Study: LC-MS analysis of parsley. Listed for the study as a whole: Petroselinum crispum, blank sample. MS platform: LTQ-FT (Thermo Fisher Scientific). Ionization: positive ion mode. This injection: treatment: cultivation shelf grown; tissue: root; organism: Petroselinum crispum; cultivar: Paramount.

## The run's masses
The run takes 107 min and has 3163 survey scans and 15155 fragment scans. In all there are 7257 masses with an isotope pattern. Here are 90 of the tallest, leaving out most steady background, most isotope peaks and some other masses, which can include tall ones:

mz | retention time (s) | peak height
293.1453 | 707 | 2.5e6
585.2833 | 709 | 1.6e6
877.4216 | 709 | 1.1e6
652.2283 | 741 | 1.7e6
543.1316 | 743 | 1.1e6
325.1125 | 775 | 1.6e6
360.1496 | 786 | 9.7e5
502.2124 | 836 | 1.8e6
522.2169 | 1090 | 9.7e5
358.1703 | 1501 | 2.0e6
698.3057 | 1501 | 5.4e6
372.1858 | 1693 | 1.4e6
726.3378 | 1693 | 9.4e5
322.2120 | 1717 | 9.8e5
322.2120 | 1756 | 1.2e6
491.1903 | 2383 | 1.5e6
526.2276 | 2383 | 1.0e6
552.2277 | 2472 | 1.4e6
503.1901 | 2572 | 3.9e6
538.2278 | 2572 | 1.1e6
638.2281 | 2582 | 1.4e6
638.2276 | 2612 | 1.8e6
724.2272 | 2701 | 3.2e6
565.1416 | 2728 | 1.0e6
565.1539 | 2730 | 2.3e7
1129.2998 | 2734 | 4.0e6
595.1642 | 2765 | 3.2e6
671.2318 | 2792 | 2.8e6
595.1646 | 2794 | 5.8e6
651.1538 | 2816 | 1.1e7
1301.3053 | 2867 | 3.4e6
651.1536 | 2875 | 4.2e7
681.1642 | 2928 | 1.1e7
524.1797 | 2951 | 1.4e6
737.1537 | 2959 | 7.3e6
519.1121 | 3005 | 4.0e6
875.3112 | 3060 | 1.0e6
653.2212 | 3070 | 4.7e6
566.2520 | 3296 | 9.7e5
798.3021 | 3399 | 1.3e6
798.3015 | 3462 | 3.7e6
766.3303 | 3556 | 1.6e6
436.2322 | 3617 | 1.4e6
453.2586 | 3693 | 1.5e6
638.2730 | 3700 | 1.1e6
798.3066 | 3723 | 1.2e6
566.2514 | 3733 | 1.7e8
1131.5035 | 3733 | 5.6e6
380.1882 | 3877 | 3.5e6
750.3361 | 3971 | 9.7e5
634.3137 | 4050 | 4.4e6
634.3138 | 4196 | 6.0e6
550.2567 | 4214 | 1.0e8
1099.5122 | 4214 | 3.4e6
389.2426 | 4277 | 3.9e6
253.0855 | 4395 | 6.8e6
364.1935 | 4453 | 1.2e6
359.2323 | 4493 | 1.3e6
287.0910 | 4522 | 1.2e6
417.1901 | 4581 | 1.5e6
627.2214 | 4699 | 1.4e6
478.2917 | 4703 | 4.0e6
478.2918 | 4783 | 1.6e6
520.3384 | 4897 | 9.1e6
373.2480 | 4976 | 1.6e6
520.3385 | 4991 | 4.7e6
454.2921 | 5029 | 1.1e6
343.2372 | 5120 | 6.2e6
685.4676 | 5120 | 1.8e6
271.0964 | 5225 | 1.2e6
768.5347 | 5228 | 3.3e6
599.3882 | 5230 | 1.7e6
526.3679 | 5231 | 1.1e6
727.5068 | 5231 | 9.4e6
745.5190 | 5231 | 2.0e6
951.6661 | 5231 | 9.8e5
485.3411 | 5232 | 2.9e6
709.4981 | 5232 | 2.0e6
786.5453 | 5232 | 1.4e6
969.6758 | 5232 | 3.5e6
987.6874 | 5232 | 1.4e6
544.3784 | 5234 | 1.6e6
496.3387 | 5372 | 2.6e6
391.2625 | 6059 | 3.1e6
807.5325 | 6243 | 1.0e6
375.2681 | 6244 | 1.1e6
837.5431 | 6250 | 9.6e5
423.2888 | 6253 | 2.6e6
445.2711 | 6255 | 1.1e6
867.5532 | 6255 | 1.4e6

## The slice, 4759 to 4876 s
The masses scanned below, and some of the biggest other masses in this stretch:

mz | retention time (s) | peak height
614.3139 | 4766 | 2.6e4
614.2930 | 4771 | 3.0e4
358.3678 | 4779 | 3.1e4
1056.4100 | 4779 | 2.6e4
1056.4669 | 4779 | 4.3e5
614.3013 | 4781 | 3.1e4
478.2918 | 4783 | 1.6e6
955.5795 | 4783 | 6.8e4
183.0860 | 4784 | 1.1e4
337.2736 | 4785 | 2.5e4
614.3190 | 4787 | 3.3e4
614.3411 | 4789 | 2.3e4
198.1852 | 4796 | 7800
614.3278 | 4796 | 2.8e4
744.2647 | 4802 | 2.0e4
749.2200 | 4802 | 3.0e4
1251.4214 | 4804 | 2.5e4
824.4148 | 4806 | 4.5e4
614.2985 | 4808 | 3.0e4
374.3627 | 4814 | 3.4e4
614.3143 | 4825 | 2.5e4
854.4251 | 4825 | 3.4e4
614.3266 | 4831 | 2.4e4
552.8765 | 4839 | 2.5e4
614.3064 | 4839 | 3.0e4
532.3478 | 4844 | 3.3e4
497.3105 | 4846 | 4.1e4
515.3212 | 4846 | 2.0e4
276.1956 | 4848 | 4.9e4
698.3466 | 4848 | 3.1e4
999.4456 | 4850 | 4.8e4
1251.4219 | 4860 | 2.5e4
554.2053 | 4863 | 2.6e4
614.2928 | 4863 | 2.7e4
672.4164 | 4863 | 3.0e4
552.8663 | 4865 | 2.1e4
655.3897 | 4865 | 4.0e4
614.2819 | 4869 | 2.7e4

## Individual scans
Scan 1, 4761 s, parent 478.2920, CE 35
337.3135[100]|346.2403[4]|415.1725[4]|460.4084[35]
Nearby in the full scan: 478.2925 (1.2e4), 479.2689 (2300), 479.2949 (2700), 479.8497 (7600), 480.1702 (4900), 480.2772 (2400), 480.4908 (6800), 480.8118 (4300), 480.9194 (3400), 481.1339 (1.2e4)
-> Tentative composition C23H45NO7P+. A better scan would help confirm this.

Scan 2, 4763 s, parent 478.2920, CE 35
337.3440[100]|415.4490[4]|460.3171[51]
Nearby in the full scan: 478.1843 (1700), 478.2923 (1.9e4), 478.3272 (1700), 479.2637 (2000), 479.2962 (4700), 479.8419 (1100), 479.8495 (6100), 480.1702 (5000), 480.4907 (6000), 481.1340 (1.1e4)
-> Tentative composition C23H45NO7P+. A better scan would help confirm this. Some main peaks are unassigned, so the spectrum may be mixed.

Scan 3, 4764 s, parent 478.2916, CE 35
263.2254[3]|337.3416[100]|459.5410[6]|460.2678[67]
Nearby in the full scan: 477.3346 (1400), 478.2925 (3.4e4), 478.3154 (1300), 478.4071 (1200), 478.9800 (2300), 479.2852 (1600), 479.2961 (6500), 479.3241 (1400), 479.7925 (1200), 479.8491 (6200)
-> Tentative composition C23H45NO7P+. A better scan would help confirm this. Some main peaks are unassigned, so the spectrum may be mixed.

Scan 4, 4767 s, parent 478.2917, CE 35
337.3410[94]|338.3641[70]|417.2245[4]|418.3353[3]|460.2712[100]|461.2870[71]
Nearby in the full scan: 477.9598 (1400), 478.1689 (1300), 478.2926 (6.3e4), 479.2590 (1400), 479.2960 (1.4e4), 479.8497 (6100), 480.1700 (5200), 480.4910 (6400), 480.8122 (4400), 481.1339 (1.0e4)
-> Tentative composition C23H45NO7P+. A better scan would help confirm this. Some main peaks are unassigned, so the spectrum may be mixed.

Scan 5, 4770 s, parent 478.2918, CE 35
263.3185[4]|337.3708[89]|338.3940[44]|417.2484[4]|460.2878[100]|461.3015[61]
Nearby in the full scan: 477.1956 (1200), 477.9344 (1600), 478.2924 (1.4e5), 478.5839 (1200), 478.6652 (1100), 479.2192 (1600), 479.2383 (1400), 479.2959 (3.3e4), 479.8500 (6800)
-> Tentative composition C23H45NO7P+. A better scan would help confirm this. Some main peaks are unassigned, so the spectrum may be mixed.

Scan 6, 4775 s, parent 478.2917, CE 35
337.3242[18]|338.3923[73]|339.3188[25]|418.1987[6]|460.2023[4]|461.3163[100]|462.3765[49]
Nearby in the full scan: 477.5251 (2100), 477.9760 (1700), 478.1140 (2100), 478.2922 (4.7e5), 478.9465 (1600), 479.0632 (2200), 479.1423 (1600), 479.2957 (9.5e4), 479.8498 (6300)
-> Tentative composition C23H45NO7P+. A better scan would help confirm this. Some main peaks are unassigned, so the spectrum may be mixed.

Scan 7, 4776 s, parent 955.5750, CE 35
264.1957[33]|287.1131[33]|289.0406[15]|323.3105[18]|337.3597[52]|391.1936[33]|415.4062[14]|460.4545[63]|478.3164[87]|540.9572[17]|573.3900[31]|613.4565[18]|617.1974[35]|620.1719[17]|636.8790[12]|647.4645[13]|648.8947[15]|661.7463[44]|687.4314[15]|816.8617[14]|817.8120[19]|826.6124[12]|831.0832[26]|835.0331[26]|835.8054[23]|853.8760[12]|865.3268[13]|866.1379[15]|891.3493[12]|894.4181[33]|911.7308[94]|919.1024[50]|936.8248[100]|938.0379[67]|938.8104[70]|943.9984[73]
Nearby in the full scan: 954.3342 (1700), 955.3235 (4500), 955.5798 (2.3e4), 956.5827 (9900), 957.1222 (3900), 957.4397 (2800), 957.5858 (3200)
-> Tentative composition C46H89N2O14P2+. Another ion of the same compound would help confirm this. Some main peaks are unassigned, so the spectrum may be mixed.

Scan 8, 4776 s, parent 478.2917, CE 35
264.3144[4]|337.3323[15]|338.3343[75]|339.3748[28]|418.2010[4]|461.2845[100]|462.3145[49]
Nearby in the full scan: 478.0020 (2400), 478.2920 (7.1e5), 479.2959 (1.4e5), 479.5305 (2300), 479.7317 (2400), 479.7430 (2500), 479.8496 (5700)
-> Tentative composition C23H45NO7P+. A better scan would help confirm this. Some main peaks are unassigned, so the spectrum may be mixed.

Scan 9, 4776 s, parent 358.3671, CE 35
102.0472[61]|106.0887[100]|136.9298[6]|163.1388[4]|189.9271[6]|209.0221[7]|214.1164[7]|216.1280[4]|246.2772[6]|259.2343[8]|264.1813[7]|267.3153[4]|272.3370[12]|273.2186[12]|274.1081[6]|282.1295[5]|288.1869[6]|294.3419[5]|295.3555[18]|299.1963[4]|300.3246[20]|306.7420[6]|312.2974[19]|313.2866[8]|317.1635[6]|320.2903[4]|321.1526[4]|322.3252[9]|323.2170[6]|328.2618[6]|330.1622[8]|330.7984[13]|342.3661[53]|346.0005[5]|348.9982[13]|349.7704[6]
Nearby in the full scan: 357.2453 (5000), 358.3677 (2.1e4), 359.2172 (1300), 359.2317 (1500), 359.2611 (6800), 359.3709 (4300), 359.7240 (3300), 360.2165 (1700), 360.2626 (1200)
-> Tentative composition C22H48NO2+. Some main peaks are unassigned, so the spectrum may be mixed.

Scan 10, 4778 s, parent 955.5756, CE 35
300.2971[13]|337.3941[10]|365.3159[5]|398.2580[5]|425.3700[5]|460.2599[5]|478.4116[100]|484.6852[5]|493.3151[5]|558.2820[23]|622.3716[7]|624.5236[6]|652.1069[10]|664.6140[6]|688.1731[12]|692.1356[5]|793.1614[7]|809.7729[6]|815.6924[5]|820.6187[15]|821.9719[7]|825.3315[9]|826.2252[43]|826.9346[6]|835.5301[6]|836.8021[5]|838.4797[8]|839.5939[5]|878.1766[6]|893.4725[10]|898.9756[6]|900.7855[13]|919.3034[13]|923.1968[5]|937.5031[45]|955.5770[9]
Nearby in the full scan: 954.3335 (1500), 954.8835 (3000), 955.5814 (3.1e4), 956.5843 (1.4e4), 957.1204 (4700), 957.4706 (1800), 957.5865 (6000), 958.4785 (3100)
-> Tentative composition C46H89N2O14P2+. Another ion of the same compound would help confirm this. Some main peaks are unassigned, so the spectrum may be mixed.

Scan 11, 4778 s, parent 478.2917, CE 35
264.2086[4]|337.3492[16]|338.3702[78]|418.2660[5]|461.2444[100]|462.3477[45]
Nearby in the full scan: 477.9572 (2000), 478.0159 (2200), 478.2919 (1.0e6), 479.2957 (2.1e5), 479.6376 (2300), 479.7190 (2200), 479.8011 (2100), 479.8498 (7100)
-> Tentative composition C23H45NO7P+. A better scan would help confirm this. Some main peaks are unassigned, so the spectrum may be mixed.

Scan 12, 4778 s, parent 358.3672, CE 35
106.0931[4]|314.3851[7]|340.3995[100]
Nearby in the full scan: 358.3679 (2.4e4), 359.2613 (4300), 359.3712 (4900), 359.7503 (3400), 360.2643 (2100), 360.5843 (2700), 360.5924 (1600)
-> The ion is C22H48NO2+. A better scan would help confirm this. Some main peaks are unassigned, so the spectrum may be mixed.

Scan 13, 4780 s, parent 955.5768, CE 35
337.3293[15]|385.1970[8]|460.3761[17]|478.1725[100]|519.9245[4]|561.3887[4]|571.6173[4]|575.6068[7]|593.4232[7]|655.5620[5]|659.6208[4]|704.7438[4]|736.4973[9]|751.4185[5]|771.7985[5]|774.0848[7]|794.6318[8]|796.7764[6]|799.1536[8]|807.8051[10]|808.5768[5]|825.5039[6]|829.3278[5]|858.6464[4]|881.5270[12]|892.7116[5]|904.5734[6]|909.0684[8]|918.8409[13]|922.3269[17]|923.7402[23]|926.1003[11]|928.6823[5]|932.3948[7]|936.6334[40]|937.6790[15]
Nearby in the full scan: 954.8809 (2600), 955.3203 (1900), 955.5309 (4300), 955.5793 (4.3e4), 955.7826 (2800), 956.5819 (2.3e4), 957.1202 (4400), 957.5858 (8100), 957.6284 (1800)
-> Tentative composition C46H89N2O14P2+. Another ion of the same compound would help confirm this. Some main peaks are unassigned, so the spectrum may be mixed.

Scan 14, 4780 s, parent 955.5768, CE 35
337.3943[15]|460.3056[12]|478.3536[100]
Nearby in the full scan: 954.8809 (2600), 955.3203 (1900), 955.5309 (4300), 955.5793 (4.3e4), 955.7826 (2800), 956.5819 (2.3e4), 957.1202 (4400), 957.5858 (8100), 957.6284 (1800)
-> A weak lead: LPE 18:2, C23H44NO7P, [2M+H]+. Another ion of the same compound would help confirm this. Estimated probability 0.64.

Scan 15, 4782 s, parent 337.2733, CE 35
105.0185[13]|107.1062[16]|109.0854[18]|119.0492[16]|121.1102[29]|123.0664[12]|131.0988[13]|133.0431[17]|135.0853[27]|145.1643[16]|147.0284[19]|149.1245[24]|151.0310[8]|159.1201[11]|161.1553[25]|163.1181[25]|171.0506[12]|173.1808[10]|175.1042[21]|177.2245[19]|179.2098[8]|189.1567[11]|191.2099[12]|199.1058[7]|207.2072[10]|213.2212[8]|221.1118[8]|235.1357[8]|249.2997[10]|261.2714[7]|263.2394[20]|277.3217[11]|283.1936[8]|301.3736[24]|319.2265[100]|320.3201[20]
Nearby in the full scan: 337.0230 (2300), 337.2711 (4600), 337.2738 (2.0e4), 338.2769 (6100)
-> By mass alone: 123.0664 C5H7N4+, 105.0185 C3H5O4+.

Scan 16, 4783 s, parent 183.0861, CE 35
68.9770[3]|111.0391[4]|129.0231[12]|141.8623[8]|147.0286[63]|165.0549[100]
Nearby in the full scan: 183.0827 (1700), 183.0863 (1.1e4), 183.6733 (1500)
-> Tentative composition C6H15O6+. Some main peaks are unassigned, so the spectrum may be mixed.

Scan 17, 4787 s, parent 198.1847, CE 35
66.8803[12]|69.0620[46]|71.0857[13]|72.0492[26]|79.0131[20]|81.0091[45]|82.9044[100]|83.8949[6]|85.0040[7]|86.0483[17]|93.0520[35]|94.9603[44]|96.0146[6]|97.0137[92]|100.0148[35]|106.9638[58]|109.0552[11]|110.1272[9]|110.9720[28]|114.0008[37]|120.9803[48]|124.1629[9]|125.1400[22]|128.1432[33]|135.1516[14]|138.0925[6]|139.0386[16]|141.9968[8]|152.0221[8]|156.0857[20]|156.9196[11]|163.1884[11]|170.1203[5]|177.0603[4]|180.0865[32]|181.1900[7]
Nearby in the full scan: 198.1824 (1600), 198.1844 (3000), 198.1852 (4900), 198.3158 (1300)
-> By mass alone: 128.1432 C8H18N+, 71.0857 C5H11+. The spectrum may be mixed.

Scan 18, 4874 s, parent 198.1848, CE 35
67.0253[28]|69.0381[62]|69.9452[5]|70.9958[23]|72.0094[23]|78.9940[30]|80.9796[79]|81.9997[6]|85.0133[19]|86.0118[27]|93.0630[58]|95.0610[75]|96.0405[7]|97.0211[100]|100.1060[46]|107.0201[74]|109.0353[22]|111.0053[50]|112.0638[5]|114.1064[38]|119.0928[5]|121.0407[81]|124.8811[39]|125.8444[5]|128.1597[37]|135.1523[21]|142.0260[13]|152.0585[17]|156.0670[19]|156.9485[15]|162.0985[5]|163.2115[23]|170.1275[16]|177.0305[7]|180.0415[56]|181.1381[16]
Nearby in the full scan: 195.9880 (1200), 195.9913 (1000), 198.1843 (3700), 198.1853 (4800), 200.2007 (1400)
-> Tentative composition C12H24NO+. Some main peaks are unassigned, so the spectrum may be mixed.

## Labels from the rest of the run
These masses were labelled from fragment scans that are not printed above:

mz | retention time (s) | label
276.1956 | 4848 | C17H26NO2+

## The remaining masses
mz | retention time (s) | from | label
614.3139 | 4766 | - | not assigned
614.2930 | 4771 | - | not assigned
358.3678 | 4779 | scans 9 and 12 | tentatively C22H48NO2+ (the spectrum may be mixed)
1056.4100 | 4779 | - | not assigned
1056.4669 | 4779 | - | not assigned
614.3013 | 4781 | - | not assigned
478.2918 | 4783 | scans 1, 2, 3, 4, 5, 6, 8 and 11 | tentatively C23H45NO7P+
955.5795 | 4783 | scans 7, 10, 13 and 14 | tentatively LPE 18:2, C23H44NO7P [2M+H]+
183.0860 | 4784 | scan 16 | tentatively C6H15O6+ (the spectrum may be mixed)
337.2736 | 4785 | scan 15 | not assigned
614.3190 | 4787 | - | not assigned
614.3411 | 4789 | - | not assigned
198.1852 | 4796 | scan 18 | tentatively C12H24NO+ (the spectrum may be mixed)
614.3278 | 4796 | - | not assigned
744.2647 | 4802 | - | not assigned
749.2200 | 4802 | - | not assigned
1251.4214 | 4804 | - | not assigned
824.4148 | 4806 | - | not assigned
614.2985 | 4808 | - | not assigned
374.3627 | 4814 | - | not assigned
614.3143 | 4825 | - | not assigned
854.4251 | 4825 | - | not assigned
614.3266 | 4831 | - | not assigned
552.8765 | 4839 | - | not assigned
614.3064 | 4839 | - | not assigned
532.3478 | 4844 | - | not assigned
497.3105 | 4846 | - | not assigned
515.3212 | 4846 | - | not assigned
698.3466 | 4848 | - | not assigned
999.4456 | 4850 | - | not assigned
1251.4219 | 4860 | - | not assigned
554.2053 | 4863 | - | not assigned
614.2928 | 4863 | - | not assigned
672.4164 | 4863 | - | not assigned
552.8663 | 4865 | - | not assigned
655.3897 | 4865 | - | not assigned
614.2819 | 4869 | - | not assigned